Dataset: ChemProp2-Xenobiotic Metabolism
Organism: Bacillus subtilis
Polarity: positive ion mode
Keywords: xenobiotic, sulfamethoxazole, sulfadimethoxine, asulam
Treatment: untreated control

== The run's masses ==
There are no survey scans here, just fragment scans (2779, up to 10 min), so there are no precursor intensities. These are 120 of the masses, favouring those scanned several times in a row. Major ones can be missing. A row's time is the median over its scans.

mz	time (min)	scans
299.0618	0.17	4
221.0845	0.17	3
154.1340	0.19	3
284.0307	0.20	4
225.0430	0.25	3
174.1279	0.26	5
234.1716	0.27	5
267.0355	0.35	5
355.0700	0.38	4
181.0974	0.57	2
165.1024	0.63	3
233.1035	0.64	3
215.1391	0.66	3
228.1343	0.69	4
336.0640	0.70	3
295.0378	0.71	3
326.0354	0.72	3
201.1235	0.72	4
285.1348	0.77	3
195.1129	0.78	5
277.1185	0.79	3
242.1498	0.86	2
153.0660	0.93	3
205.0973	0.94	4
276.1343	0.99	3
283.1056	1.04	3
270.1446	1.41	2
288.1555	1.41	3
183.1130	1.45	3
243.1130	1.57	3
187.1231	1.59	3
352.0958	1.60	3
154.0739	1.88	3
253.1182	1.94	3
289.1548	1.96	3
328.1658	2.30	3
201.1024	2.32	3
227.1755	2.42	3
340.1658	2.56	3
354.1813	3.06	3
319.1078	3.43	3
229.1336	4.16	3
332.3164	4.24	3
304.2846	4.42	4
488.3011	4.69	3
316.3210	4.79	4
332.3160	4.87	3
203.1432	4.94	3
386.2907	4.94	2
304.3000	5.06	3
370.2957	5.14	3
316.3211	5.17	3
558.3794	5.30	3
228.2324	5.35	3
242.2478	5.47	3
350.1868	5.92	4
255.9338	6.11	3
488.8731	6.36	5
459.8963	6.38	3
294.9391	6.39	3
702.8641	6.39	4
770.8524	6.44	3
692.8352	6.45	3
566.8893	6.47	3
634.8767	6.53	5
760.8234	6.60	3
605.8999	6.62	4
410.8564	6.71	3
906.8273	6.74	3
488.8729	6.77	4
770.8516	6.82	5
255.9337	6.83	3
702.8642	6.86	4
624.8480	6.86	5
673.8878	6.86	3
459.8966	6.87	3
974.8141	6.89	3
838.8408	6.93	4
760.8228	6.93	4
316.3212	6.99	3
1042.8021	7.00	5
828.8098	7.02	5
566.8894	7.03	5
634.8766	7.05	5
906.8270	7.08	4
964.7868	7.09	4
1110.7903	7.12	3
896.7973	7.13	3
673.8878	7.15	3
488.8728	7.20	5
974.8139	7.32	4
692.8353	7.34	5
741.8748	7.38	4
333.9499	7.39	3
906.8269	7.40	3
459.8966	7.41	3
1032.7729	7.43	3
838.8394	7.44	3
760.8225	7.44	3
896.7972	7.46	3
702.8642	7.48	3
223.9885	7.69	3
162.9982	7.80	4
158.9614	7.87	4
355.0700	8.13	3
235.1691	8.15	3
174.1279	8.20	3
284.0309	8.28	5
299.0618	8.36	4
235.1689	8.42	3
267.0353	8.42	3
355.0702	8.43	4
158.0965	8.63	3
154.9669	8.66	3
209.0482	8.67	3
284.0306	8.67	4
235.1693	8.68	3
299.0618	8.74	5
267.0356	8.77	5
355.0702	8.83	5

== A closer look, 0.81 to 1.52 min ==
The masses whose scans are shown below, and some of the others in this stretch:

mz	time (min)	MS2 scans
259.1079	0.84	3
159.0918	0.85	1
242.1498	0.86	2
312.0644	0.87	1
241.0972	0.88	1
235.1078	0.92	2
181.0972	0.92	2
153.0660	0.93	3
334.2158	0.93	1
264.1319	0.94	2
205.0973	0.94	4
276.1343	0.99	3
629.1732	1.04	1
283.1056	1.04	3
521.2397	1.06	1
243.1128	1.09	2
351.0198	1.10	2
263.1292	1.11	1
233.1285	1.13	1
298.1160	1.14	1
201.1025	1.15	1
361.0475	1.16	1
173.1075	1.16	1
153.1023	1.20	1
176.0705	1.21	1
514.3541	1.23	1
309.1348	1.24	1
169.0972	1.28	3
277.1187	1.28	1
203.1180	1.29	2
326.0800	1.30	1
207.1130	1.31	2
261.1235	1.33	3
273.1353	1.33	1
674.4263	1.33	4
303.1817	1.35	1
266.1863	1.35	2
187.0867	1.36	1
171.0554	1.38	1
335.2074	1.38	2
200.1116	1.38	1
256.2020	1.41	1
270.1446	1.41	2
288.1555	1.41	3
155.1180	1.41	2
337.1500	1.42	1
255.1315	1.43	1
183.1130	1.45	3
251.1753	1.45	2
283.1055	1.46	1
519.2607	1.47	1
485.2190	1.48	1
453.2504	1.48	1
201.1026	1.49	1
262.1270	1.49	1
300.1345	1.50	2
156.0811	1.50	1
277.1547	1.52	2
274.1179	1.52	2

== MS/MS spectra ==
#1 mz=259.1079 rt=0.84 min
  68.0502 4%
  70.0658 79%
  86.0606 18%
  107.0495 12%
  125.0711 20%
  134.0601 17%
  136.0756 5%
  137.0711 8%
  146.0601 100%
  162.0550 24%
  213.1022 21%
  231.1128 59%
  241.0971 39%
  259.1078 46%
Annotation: Ion C14H15N2O3+, likely [M+H]+ of C14H14N2O3; structure open. (p = 0.81).
Candidates for C14H14N2O3 [M+H]+, with the chance of each:
- O=C1NC(=Cc2ccc(O)cc2)C(=O)N2CCCC12 (in silico), p=13%
- O=C1C(=Cc2ccccc2)NC(=O)C2(O)CCCN12, p=3%
- other, p=84%

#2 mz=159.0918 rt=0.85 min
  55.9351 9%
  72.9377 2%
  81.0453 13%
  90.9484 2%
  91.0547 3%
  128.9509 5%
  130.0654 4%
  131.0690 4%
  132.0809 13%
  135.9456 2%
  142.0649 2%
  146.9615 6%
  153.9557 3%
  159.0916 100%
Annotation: Ion C10H11N2+, likely [M+H]+ of C10H10N2; structure open. (p = 0.73)

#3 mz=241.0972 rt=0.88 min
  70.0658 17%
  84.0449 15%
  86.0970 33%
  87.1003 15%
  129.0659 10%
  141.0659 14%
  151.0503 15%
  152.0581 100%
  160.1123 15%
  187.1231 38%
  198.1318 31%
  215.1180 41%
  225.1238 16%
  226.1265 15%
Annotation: The ion is C14H13N2O2+. This scan alone may not settle the call.

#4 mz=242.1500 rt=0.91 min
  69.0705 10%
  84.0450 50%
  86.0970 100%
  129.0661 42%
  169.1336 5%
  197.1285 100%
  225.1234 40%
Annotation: [M+H]+ of C11H19N3O3; a weak lead is CC(C)CC1NC(=O)C(CCC(N)=O)NC1=O or something close to it. (p = 0.64)

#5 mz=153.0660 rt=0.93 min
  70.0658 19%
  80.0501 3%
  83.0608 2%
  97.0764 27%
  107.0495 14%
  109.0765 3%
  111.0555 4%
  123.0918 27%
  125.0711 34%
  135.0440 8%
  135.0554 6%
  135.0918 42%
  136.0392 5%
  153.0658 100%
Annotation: The ion is C7H9N2O2+.

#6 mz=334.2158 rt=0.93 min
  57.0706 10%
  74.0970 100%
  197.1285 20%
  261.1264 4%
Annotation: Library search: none. Ranked ion formulas (unconfirmed): C15H32N3O3S+, score 0.50; C23H28NO+, score 0.17. If right, neutral C15H31N3O3S, [M+H]+. Low-mass fragments fit 74.0970 C4H12N+.

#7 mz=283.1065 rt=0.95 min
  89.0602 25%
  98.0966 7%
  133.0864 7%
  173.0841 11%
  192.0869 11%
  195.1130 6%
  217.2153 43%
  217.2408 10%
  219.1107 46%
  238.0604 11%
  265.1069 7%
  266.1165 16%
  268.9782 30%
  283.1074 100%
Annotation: Tentative composition C14H16N2NaO3+. Another ion of the same compound would help confirm this.

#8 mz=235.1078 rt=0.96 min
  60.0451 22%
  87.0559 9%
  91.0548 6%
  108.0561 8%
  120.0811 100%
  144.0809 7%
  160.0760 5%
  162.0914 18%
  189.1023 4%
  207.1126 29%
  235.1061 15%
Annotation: Fragments: 207.1126 C11H15N2O2+, 162.0914 C10H12NO+, 120.0811 C8H10N+, 60.0451 C2H6NO+. [M+H]+ of C12H14N2O3; a weak lead is CYCLO(-PHE-SER), O=C1NC(Cc2ccccc2)C(=O)NC1CO or something close to it. (p = 0.62) Likely class: Carboxylic acids and derivatives.

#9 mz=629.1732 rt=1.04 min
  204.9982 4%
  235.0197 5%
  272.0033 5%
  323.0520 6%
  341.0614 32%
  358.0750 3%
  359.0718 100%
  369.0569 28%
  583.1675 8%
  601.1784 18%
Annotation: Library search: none. No formula scored well. Neutral losses: CO to 601.1784.

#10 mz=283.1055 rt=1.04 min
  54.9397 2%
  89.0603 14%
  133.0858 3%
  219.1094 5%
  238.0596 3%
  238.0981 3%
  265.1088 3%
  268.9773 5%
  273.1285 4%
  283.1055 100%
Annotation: [M+Na]+ of C14H16N2O3; a weak lead is cyclo(tyrosyl-prolyl), O=C1NC(Cc2ccc(O)cc2)C(=O)N2CCCC12 or something close to it.

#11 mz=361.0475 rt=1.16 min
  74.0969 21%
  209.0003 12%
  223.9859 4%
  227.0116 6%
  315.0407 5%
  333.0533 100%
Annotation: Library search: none. No formula scored well. Neutral losses: CO to 333.0533. Low-mass fragments fit 74.0969 C4H12N+.

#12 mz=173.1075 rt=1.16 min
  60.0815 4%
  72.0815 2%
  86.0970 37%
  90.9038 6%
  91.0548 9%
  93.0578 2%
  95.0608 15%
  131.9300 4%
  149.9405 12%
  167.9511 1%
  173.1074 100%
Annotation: Peaks explained: 95.0608 C5H7N2+, 91.0548 C7H7+. The ion is C11H13N2+.

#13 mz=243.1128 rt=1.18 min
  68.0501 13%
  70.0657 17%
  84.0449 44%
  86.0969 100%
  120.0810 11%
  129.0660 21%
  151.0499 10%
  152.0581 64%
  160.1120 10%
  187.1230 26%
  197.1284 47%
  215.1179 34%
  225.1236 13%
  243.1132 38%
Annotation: Fragments: 215.1179 C13H15N2O+, 84.0449 C4H6NO+. The ion is C14H15N2O2+. (p = 0.99).
Candidates, with the chance of each:
- cyclo(6,7-en-Pro-Phe), O=C1NC(Cc2ccccc2)C(=O)N2CCC=C12 as [M+H]+, p=16%
- cyclo(-L-Phe-D-6-Hyp), O=C1C(Cc2ccccc2)N=C(O)C2(O)CCCN12 as [M+H-H2O]+, p=5%
- other, p=79%

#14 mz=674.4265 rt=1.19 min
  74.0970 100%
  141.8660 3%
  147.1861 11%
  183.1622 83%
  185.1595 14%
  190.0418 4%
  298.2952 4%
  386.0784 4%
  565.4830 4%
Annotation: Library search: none. Ranked ion formulas (unconfirmed): C38H60NO9+, score 0.37. Low-mass fragments fit 74.0970 C4H12N+.

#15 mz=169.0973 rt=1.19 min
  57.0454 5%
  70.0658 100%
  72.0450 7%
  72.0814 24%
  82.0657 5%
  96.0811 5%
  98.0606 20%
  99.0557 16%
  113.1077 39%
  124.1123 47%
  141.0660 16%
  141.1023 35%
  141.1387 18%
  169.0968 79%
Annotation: Fragment formulas: 141.1023 C7H13N2O+, 141.0660 C6H9N2O2+, 113.1077 C6H13N2+, 98.0606 C5H8NO+, 72.0814 C4H10N+, 70.0658 C4H8N+. Tentatively Cyclo(-Ala-Pro), CC1N=C(O)C2CCCN2C1=O (C8H12N2O2, [M+H]+). (p = 0.64).
Candidates for C8H12N2O2 [M+H]+, with the chance of each:
- Cyclo(-Ala-Pro), CC1N=C(O)C2CCCN2C1=O, p=64%
- 3-methyl-6-propan-2-ylidenepiperazine-2,5-dione, CC(C)=C1NC(=O)C(C)NC1=O, p=3%
- other, p=33%

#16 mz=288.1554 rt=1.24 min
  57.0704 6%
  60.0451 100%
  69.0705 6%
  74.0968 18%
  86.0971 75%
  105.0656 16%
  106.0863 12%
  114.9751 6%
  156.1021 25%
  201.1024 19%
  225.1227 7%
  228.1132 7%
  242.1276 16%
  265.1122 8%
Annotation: Tentative composition C12H22N3O5+. (p = 0.51)

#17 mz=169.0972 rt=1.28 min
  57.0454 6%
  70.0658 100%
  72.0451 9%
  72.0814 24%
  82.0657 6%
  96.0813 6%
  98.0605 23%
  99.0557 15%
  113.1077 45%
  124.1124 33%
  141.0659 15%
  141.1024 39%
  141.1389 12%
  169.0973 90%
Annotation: Tentatively Cyclo(-Ala-Pro), CC1N=C(O)C2CCCN2C1=O (C8H12N2O2, [M+H]+). (p = 0.64).
Candidates for C8H12N2O2 [M+H]+, with the chance of each:
- Cyclo(-Ala-Pro), CC1N=C(O)C2CCCN2C1=O, p=64%
- 3-methyl-6-propan-2-ylidenepiperazine-2,5-dione, CC(C)=C1NC(=O)C(C)NC1=O, p=3%
- other, p=33%

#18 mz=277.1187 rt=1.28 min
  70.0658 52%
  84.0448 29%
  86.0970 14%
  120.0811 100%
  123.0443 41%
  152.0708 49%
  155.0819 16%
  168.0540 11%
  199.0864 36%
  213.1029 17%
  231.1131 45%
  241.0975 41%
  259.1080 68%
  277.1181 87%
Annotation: Fragments: 259.1080 C14H15N2O3+, 120.0811 C8H10N+, 70.0658 C4H8N+. [M+H]+ of C14H16N2O4; a weak lead is JS-3, O=C1NC(Cc2ccc(O)c(O)c2)C(=O)N2CCCC12 or something close to it. (p = 0.51).
Candidates for C14H16N2O4 [M+H]+, with the chance of each:
- JS-3, O=C1NC(Cc2ccc(O)c(O)c2)C(=O)N2CCCC12, p=29%
- other, p=71%

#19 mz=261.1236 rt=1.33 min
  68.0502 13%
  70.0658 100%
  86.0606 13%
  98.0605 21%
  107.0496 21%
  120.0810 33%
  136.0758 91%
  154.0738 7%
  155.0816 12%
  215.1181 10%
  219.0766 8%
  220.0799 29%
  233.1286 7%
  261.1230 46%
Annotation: Assigned product ions: 136.0758 C8H10NO+, 120.0810 C8H10N+, 107.0496 C7H7O+, 98.0605 C5H8NO+, 86.0606 C4H8NO+, 70.0658 C4H8N+. Likely cyclo(tyrosyl-prolyl), O=C1NC(Cc2ccc(O)cc2)C(=O)N2CCCC12 or a close isomer (C14H16N2O3, [M+H]+). (p = 0.84)

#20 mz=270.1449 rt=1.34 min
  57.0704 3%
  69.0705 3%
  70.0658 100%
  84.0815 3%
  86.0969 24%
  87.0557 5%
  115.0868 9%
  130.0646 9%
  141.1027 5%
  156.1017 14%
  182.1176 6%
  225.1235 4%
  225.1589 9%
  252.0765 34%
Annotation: Fragments: 156.1017 C8H14NO2+, 115.0868 C5H11N2O+, 86.0969 C5H12N+, 70.0658 C4H8N+. Tentative composition C12H20N3O4+. (p = 0.51)

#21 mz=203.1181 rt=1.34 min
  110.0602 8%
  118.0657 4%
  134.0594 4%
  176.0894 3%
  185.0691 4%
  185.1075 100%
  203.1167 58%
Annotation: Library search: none. Ranked ion formulas (unconfirmed): C12H15N2O+, score 0.97. If right, neutral C12H14N2O, [M+H]+. If C12H15N2O+: peaks explained: 185.1075 C12H13N2+, 118.0657 C8H8N+, 110.0602 C6H8NO+. Neutral losses: H2O to 185.1075.

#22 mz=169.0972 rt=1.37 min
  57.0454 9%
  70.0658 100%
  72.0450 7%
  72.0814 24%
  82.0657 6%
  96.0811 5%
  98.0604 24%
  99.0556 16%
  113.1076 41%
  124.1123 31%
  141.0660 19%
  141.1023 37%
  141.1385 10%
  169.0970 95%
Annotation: Fragment formulas: 113.1076 C6H13N2+, 70.0658 C4H8N+. Tentatively Cyclo(-Ala-Pro), CC1N=C(O)C2CCCN2C1=O (C8H12N2O2, [M+H]+). (p = 0.64).
Candidates for C8H12N2O2 [M+H]+, with the chance of each:
- Cyclo(-Ala-Pro), CC1N=C(O)C2CCCN2C1=O, p=64%
- 3-methyl-6-propan-2-ylidenepiperazine-2,5-dione, CC(C)=C1NC(=O)C(C)NC1=O, p=3%
- other, p=33%

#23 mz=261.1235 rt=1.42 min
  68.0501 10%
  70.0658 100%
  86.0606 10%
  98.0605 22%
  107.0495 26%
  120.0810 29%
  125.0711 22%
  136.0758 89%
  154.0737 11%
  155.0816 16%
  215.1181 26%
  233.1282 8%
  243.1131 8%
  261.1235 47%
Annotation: Likely cyclo(tyrosyl-prolyl), O=C1NC(Cc2ccc(O)cc2)C(=O)N2CCCC12 or a close isomer (C14H16N2O3, [M+H]+). (p = 0.84)

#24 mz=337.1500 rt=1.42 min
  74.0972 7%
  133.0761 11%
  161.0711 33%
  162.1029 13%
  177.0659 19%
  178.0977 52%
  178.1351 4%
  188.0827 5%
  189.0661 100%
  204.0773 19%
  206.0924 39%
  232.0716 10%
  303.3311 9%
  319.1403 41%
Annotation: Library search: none. Ranked ion formulas (unconfirmed): C15H21N4O5+, score 0.50. If right, neutral C15H20N4O5, [M+H]+. Neutral losses: H2O to 319.1403. Low-mass fragments fit 162.1029 C9H12N3+, 133.0761 C8H9N2+.

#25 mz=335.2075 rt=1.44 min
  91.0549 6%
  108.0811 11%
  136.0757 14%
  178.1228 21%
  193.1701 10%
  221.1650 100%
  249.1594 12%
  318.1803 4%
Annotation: Peaks explained: 249.1594 C14H21N2O2+, 221.1650 C13H21N2O+, 193.1701 C12H21N2+, 178.1228 C11H16NO+, 136.0757 C8H10NO+, 108.0811 C7H10N+. Tentative composition C17H27N4O3+. (p = 0.76)

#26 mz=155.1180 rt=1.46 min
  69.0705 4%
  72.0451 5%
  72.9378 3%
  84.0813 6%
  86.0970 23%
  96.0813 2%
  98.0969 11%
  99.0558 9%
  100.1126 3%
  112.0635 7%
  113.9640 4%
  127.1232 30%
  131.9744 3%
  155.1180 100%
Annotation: Ion C8H15N2O+, likely [M+H]+ of C8H14N2O; structure open. (p = 0.75)

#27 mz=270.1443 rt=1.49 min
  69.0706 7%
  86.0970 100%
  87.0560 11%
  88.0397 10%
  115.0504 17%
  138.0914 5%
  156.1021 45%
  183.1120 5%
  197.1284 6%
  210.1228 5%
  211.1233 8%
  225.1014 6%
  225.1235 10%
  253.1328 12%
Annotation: Assigned ions: 156.1021 C8H14NO2+, 86.0970 C5H12N+. Tentative composition C12H20N3O4+. (p = 0.89) Likely class: Carboxylic acids and derivatives.

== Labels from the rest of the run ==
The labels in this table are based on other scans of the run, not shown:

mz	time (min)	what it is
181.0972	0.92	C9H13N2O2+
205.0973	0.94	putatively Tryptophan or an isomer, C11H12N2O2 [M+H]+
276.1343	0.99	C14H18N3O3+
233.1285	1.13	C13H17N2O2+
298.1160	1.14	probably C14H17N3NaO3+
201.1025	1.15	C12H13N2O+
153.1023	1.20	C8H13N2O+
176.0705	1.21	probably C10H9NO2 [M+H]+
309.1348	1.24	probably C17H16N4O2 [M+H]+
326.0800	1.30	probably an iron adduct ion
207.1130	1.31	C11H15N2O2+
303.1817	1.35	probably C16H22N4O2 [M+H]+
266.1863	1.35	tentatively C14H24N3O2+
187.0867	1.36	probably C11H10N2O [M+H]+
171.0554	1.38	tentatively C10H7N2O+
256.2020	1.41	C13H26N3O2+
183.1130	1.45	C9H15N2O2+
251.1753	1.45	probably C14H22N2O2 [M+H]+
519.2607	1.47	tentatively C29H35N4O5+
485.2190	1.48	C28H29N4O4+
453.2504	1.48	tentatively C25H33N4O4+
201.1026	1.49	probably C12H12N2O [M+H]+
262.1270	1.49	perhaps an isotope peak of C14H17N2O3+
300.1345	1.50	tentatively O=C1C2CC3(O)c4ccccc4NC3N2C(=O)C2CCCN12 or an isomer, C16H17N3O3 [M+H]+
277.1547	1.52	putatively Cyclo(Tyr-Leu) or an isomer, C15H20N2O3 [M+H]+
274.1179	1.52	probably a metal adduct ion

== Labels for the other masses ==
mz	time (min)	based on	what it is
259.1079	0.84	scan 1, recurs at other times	probably C14H14N2O3 [M+H]+ (perhaps background, or a peak's tail)
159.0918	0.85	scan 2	probably C10H10N2 [M+H]+
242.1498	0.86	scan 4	tentatively CC(C)CC1NC(=O)C(CCC(N)=O)NC1=O or an isomer, C11H19N3O3 [M+H]+
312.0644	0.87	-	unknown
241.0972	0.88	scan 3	probably C14H13N2O2+
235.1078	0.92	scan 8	tentatively CYCLO(-PHE-SER) or an isomer, C12H14N2O3 [M+H]+
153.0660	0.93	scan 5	probably C7H9N2O2+
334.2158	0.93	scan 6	unknown
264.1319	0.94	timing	probably [M+Na]+ of the molecule that gives 242.1498 (tentatively CC(C)CC1NC(=O)C(CCC(N)=O)NC1=O or an isomer)
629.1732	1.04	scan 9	unknown
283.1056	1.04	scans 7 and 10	tentatively cyclo(tyrosyl-prolyl) or an isomer, C14H16N2O3 [M+Na]+
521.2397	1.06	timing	probably [2M+H]+ of the molecule that gives 283.1056 (tentatively cyclo(tyrosyl-prolyl) or an isomer)
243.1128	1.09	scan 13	C14H15N2O2+
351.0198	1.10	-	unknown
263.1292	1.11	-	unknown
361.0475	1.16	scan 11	unknown
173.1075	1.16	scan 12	probably C11H13N2+
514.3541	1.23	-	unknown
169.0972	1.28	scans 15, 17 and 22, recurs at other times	tentatively Cyclo(-Ala-Pro), C8H12N2O2 [M+H]+ (perhaps background, or a peak's tail)
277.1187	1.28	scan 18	tentatively JS-3 or an isomer, C14H16N2O4 [M+H]+
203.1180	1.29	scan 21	unknown
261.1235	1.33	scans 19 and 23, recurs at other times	likely cyclo(tyrosyl-prolyl) or an isomer, C14H16N2O3 [M+H]+ (perhaps background, or a peak's tail)
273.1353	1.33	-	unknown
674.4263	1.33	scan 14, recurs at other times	unknown (perhaps background, or a peak's tail)
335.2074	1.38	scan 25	tentatively C17H27N4O3+
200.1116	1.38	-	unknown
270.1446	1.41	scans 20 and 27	tentatively C12H20N3O4+
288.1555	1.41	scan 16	tentatively C12H22N3O5+
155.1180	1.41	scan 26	probably C8H14N2O [M+H]+
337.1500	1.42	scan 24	unknown
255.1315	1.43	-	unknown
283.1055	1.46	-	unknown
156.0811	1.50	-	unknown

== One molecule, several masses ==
- At 0.86 min, 2 masses probably come from one molecule, tentatively CC(C)CC1NC(=O)C(CCC(N)=O)NC1=O or an isomer (C11H19N3O3): 242.1498 [M+H]+ and 264.1319 [M+Na]+.
- At 1.04 min, 2 masses probably come from one molecule, tentatively cyclo(tyrosyl-prolyl) or an isomer (C14H16N2O3): 283.1056 [M+Na]+ and 521.2397 [2M+H]+.